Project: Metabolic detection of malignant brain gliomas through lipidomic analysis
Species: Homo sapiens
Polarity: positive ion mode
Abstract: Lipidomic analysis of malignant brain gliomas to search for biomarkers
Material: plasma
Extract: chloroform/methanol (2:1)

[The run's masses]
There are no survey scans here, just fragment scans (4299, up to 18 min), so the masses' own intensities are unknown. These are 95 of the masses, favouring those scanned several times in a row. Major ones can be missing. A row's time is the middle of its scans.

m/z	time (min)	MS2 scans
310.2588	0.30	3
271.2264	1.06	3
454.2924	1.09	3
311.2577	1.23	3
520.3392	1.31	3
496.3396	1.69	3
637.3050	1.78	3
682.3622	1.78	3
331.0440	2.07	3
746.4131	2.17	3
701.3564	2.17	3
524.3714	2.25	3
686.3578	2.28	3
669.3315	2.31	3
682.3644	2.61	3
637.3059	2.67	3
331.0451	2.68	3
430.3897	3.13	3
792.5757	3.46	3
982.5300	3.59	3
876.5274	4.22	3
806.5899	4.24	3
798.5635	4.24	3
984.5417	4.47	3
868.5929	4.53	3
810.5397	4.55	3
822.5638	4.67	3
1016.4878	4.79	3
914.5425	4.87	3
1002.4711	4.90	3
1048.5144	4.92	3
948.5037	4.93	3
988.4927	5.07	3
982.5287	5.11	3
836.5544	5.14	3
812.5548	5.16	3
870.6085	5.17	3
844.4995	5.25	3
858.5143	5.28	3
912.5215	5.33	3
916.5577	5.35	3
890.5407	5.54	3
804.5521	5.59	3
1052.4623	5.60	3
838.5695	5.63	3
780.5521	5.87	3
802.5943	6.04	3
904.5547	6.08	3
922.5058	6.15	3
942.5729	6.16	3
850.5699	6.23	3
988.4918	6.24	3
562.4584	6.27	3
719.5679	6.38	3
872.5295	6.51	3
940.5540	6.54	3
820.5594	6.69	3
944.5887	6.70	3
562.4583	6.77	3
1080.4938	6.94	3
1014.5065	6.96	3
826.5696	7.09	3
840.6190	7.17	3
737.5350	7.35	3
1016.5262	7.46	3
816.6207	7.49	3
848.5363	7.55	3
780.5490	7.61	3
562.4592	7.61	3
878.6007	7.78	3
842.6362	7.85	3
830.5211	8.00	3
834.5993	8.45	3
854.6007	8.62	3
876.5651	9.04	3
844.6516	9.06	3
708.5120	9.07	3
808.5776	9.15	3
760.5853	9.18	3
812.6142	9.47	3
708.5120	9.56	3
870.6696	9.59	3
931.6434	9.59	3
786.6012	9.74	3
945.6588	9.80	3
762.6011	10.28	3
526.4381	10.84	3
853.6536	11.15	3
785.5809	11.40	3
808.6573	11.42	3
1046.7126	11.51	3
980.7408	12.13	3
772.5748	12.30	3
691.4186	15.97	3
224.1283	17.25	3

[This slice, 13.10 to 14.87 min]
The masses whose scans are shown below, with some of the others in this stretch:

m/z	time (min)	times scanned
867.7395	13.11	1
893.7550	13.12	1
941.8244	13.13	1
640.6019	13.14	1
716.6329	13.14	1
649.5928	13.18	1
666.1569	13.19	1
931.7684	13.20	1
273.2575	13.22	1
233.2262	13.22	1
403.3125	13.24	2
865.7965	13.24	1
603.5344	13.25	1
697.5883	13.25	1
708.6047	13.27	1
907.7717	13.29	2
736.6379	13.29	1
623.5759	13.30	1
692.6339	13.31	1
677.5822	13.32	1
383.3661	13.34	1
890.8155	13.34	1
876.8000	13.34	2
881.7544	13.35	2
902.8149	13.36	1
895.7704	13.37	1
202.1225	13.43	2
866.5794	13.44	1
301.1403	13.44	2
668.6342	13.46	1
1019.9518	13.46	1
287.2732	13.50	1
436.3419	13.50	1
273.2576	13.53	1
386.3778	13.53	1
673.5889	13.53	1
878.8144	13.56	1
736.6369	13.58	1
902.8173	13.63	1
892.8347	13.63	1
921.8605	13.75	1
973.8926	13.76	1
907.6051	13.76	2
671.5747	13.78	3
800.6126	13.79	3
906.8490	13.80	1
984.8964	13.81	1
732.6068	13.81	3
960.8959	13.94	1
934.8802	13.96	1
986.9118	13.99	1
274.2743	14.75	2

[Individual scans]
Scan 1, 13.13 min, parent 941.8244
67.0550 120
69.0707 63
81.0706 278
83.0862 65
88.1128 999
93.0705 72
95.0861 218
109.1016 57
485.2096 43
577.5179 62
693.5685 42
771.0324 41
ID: Ion formula C59H109N2O6+; adduct and structure open. Another ion of the same compound would help confirm this.
Assigned peaks:
- 67.0550: C5H7+
- 69.0707: C5H9+
- 81.0706: C6H9+
- 83.0862: C6H11+
- 88.1128: C5H14N+
- 93.0705: C7H9+
- 95.0861: C7H11+
- 109.1016: C8H13+

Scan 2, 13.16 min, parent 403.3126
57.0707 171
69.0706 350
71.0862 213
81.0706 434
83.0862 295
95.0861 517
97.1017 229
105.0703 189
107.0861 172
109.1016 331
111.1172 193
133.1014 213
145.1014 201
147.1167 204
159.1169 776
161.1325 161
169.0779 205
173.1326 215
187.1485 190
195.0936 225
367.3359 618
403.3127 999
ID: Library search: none. Ranked ion formulas (unconfirmed): C27H44Cl+, score 0.09. Losses from the precursor: HCl to 367.3359. Fragments with one fitting formula: 173.1326 C13H17+, 161.1325 C12H17+, 159.1169 C12H15+, 147.1167 C11H15+, 145.1014 C11H13+, 133.1014 C10H13+, 111.1172 C8H15+, 109.1016 C8H13+, 107.0861 C8H11+, 105.0703 C8H9+, 97.1017 C7H13+, 95.0861 C7H11+, 83.0862 C6H11+, 81.0706 C6H9+, 71.0862 C5H11+, 69.0706 C5H9+, 57.0707 C4H9+.

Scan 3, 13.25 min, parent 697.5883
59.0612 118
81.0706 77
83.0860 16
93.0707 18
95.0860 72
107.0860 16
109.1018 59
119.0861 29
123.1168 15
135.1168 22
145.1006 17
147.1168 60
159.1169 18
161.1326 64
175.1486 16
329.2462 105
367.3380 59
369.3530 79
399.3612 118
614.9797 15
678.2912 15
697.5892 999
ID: Ion formula C47H78NaO2+; adduct and structure open. Likely class: Steroids and steroid derivatives.
Assigned peaks:
- 81.0706: C6H9+
- 83.0860: C6H11+
- 93.0707: C7H9+
- 95.0860: C7H11+
- 107.0860: C8H11+
- 109.1018: C8H13+
- 119.0861: C9H11+
- 123.1168: C9H15+
- 135.1168: C10H15+
- 145.1006: C11H13+
- 147.1168: C11H15+
- 159.1169: C12H15+
- 161.1326: C12H17+
- 175.1486: C13H19+
- 329.2462: C20H34NaO2+
- 367.3380: C27H43+
- 697.5892: precursor

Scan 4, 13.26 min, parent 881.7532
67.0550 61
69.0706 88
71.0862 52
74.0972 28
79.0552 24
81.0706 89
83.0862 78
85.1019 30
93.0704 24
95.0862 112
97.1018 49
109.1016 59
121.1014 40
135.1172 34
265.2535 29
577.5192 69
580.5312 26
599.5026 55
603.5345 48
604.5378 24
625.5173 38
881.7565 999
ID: Ion C55H102NaO6+, likely [M+Na]+ of C55H102O6; structure open. Likely class: Glycerolipids.
Assigned peaks:
- 67.0550: C5H7+
- 69.0706: C5H9+
- 71.0862: C5H11+
- 79.0552: C6H7+
- 81.0706: C6H9+
- 83.0862: C6H11+
- 85.1019: C6H13+
- 93.0704: C7H9+
- 95.0862: C7H11+
- 97.1018: C7H13+
- 109.1016: C8H13+
- 121.1014: C9H13+
- 135.1172: C10H15+
- 265.2535: C18H33O+
- 625.5173: C39H70NaO4+
- 881.7565: precursor

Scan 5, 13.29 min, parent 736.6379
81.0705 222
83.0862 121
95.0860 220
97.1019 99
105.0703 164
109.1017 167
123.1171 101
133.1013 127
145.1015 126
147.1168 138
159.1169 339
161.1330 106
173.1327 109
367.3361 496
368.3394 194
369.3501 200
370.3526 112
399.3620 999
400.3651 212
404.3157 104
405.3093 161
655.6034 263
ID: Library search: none. No confident formula. Fragments with one fitting formula: 173.1327 C13H17+, 161.1330 C12H17+, 159.1169 C12H15+, 147.1168 C11H15+, 145.1015 C11H13+, 133.1013 C10H13+, 123.1171 C9H15+, 109.1017 C8H13+, 105.0703 C8H9+, 97.1019 C7H13+, 95.0860 C7H11+, 83.0862 C6H11+, 81.0705 C6H9+.

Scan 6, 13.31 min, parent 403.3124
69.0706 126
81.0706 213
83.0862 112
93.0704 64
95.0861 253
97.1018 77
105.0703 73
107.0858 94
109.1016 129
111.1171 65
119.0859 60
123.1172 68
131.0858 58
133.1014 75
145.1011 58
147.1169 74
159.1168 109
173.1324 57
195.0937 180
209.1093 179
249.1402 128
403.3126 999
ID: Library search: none. Ranked ion formulas (unconfirmed): C28H39N2+, score 0.09. Fragments with one fitting formula: 159.1168 C12H15+, 147.1169 C11H15+, 145.1011 C11H13+, 133.1014 C10H13+, 131.0858 C10H11+, 123.1172 C9H15+, 119.0859 C9H11+, 111.1171 C8H15+, 109.1016 C8H13+, 107.0858 C8H11+, 105.0703 C8H9+, 97.1018 C7H13+, 95.0861 C7H11+, 93.0704 C7H9+, 83.0862 C6H11+, 81.0706 C6H9+, 69.0706 C5H9+.

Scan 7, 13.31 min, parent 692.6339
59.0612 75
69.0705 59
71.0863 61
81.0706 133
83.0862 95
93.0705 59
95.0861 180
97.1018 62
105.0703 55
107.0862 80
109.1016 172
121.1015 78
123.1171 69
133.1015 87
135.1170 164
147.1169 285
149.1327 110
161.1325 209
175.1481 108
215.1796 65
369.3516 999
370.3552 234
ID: CE 20:3, C47H78O2, [M+NH4]+; cholesteryl ester by its class-specific fragments. Double-bond position and branching are not determined.
Assigned peaks:
- 69.0705: C5H9+
- 71.0863: C5H11+
- 81.0706: C6H9+
- 83.0862: C6H11+
- 93.0705: C7H9+
- 95.0861: C7H11+
- 97.1018: C7H13+
- 105.0703: C8H9+
- 107.0862: C8H11+
- 109.1016: C8H13+
- 121.1015: C9H13+
- 123.1171: C9H15+
- 133.1015: C10H13+
- 135.1170: C10H15+
- 147.1169: C11H15+
- 149.1327: C11H17+
- 161.1325: C12H17+
- 175.1481: C13H19+
- 215.1796: C16H23+
- 369.3516: C27H45+

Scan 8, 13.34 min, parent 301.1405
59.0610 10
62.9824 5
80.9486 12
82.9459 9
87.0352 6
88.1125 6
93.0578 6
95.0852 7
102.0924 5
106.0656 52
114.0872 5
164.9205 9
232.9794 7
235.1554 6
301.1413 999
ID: Ion formula probably C16H22NaO4+. A better scan would help confirm this.

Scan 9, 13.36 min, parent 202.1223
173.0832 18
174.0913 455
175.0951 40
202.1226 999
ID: Tentatively 6-ethoxy-2,4-dimethylquinoline, CCOc1ccc2nc(C)cc(C)c2c1 (C13H15NO, [M+H]+).
Assigned peaks:
- 174.0913: C11H12NO+ loss of C2H4
- 202.1226: precursor
Structure candidates for C13H15NO [M+H]+, most likely first:
- 6-ethoxy-2,4-dimethylquinoline, CCOc1ccc2nc(C)cc(C)c2c1 (0.66)
- other (0.34)

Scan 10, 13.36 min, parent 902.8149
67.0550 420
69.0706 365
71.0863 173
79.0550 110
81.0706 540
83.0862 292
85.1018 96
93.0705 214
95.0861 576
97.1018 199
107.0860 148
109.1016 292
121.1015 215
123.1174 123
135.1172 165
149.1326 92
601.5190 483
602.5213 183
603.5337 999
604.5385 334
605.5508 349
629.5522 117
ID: Lipid: TG 54:3 (C57H104O6, [M+NH4]+). Sum composition; the individual chains are not resolved.
Assigned peaks:
- 67.0550: C5H7+
- 69.0706: C5H9+
- 71.0863: C5H11+
- 79.0550: C6H7+
- 81.0706: C6H9+
- 83.0862: C6H11+
- 85.1018: C6H13+
- 93.0705: C7H9+
- 95.0861: C7H11+
- 97.1018: C7H13+
- 107.0860: C8H11+
- 109.1016: C8H13+
- 121.1015: C9H13+
- 123.1174: C9H15+
- 135.1172: C10H15+
- 149.1326: C11H17+
- 601.5190: C39H69O4+
- 603.5337: C39H71O4+
- 605.5508: C39H73O4+
- 629.5522: C41H73O4+

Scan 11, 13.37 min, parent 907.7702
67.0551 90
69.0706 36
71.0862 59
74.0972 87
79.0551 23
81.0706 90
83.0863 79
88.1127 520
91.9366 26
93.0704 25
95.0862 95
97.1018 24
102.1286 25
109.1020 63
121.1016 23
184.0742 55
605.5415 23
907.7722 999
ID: Elutes with scan 10, and the two masses fit one molecule, C57H104O6, as [M+NH4]+ there and [M+Na]+ here. So this ion is probably C57H104NaO6+.

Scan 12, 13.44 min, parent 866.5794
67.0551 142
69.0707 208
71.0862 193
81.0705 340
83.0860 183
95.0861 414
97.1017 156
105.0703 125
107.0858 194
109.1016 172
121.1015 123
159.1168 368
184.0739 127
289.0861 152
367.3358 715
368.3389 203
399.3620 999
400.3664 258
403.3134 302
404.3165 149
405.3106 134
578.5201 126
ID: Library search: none. No confident formula. Fragments with one fitting formula: 159.1168 C12H15+, 121.1015 C9H13+, 109.1016 C8H13+, 107.0858 C8H11+, 105.0703 C8H9+, 97.1017 C7H13+, 95.0861 C7H11+, 83.0860 C6H11+, 81.0705 C6H9+, 71.0862 C5H11+, 69.0707 C5H9+, 67.0551 C5H7+.

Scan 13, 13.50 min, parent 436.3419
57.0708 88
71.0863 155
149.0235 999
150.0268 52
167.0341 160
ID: Ion C26H46NO4+, likely [M+NH4]+ of C26H42O4; structure open. Likely class: Benzene and substituted derivatives.
Assigned peaks:
- 57.0708: C4H9+
- 71.0863: C5H11+
- 149.0235: C8H5O3+
- 167.0341: C8H7O4+
Structure candidates for C26H42O4 [M+NH4]+, most likely first:
- Dinonyl phthalate, CCCCCCCCCOC(=O)c1ccccc1C(=O)OCCCCCCCCC (0.11)
- Octyl decyl phthalate, CCCCCCCCCCOC(=O)c1ccccc1C(=O)OCCCCCCCC (0.05)
- 1-O-heptyl 2-O-undecyl benzene-1,2-dicarboxylate, CCCCCCCCCCCOC(=O)c1ccccc1C(=O)OCCCCCCC (0.04)
- bis(2-ethylheptyl) benzene-1,2-dicarboxylate, CCCCCC(CC)COC(=O)c1ccccc1C(=O)OCC(CC)CCCCC (0.03)
- other (0.77)

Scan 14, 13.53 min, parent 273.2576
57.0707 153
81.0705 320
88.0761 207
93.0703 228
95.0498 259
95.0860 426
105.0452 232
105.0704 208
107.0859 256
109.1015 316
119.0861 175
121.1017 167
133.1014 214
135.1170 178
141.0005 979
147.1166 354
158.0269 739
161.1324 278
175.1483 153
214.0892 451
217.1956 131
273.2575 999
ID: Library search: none. No confident formula. Losses from the precursor: C4H8 to 217.1956. Fragments with one fitting formula: 161.1324 C12H17+, 135.1170 C10H15+, 133.1014 C10H13+, 121.1017 C9H13+, 119.0861 C9H11+, 109.1015 C8H13+, 107.0859 C8H11+, 105.0704 C8H9+, 95.0860 C7H11+, 93.0703 C7H9+, 81.0705 C6H9+, 57.0707 C4H9+.

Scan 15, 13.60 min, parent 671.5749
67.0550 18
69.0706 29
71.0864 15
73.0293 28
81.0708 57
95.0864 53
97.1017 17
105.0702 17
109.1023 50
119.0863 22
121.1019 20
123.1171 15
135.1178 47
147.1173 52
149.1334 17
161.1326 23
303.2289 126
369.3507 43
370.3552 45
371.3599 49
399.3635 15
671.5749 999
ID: Tentatively the lipid CE 18:2 (C45H76O2, [M+Na]+).
Assigned peaks:
- 67.0550: C5H7+
- 69.0706: C5H9+
- 71.0864: C5H11+
- 73.0293: C3H5O2+
- 81.0708: C6H9+
- 95.0864: C7H11+
- 97.1017: C7H13+
- 105.0702: C8H9+
- 109.1023: C8H13+
- 119.0863: C9H11+
- 121.1019: C9H13+
- 123.1171: C9H15+
- 135.1178: C10H15+
- 147.1173: C11H15+
- 149.1334: C11H17+
- 161.1326: C12H17+
- 303.2289: C18H32NaO2+
- 671.5749: precursor

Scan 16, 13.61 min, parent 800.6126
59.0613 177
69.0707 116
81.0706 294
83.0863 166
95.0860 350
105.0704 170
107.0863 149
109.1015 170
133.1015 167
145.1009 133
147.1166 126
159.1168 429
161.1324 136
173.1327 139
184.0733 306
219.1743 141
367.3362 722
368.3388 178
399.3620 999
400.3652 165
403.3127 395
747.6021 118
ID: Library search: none. No confident formula. Fragments with one fitting formula: 173.1327 C13H17+, 159.1168 C12H15+, 133.1015 C10H13+, 109.1015 C8H13+, 107.0863 C8H11+, 105.0704 C8H9+, 95.0860 C7H11+, 83.0863 C6H11+, 81.0706 C6H9+, 69.0707 C5H9+, 59.0613 C2H7N2+.

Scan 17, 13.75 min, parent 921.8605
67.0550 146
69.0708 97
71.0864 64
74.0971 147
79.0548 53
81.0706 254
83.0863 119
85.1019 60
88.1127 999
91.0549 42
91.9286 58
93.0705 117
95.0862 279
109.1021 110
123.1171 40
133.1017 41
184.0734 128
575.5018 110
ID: Ion formula probably C58H114NO6+. The selected precursor is its M+1 isotope peak.

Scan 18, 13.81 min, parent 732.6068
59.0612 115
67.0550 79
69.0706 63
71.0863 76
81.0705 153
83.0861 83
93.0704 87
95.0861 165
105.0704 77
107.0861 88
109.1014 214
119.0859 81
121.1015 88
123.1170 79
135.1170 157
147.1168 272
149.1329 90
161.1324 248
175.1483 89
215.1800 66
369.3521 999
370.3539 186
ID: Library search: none. No confident formula. Fragments with one fitting formula: 161.1324 C12H17+, 149.1329 C11H17+, 147.1168 C11H15+, 135.1170 C10H15+, 123.1170 C9H15+, 121.1015 C9H13+, 119.0859 C9H11+, 109.1014 C8H13+, 107.0861 C8H11+, 105.0704 C8H9+, 95.0861 C7H11+, 93.0704 C7H9+, 83.0861 C6H11+, 81.0705 C6H9+, 71.0863 C5H11+, 69.0706 C5H9+, 67.0550 C5H7+, 59.0612 C2H7N2+.

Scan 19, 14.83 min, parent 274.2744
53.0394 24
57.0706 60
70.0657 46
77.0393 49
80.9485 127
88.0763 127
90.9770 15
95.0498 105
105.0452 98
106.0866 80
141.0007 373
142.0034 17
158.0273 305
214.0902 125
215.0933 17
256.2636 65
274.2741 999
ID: Ion formula C16H36NO2+; adduct and structure open.

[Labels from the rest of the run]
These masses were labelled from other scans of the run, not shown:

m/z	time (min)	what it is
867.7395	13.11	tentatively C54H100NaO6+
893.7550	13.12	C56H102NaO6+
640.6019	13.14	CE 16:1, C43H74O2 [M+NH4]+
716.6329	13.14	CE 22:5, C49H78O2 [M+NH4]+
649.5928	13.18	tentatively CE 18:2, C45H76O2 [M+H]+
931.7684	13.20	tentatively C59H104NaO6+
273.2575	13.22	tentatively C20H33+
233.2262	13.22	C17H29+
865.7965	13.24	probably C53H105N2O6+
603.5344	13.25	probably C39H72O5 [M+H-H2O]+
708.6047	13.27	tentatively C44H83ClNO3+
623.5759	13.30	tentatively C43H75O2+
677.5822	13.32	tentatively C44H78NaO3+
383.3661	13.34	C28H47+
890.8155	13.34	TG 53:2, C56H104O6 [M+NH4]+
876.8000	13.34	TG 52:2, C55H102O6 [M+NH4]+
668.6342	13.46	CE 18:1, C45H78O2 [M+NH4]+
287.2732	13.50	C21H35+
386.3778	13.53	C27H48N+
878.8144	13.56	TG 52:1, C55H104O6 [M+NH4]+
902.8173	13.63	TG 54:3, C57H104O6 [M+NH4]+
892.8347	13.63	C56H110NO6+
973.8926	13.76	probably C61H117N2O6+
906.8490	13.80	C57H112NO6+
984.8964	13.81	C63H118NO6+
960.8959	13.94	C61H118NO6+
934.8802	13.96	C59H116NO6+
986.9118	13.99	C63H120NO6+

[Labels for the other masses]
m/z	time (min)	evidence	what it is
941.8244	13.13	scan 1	probably C59H109N2O6+
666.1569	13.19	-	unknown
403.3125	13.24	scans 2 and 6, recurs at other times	unknown (perhaps background, or a peak's tail)
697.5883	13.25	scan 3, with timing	probably [M+Na]+ of the molecule that gives 692.6339 (CE 20:3)
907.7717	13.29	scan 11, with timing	probably [M+Na]+ of the molecule that gives 902.8149 (TG 54:3)
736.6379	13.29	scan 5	unknown
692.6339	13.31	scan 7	CE 20:3, C47H78O2 [M+NH4]+
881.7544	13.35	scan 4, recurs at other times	probably C55H102O6 [M+Na]+ (perhaps background, or a peak's tail)
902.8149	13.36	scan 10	TG 54:3, C57H104O6 [M+NH4]+
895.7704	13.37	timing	probably [M+Na]+ of the molecule that gives 890.8155 (TG 53:2)
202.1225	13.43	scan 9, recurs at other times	tentatively 6-ethoxy-2,4-dimethylquinoline, C13H15NO [M+H]+ (perhaps background, or a peak's tail)
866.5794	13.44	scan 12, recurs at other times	unknown (perhaps background, or a peak's tail)
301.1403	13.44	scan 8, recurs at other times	tentatively C16H22NaO4+ (perhaps background, or a peak's tail)
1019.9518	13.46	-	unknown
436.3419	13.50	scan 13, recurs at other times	probably C26H42O4 [M+NH4]+ (perhaps background, or a peak's tail)
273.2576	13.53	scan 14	unknown
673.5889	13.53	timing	probably [M+Na]+ of the molecule that gives 668.6342 (CE 18:1)
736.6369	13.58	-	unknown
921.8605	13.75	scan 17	perhaps an isotope peak of C58H114NO6+
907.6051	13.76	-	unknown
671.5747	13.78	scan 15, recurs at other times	tentatively CE 18:2, C45H76O2 [M+Na]+ (perhaps background, or a peak's tail)
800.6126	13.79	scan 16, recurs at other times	unknown (perhaps background, or a peak's tail)
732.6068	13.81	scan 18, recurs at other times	unknown (perhaps background, or a peak's tail)
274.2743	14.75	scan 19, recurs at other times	probably C16H36NO2+ (perhaps background, or a peak's tail)

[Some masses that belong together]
- At 13.31 min, 2 masses probably come from one molecule, CE 20:3 (C47H78O2): 692.6339 [M+NH4]+ and 697.5883 [M+Na]+.
- At 13.34 min, 2 masses probably come from one molecule, TG 53:2 (C56H104O6): 890.8155 [M+NH4]+ and 895.7704 [M+Na]+.
- At 13.36 min, 2 masses probably come from one molecule, TG 54:3 (C57H104O6): 902.8149 [M+NH4]+ and 907.7717 [M+Na]+.
- At 13.46 min, 2 masses probably come from one molecule, CE 18:1 (C45H78O2): 668.6342 [M+NH4]+ and 673.5889 [M+Na]+.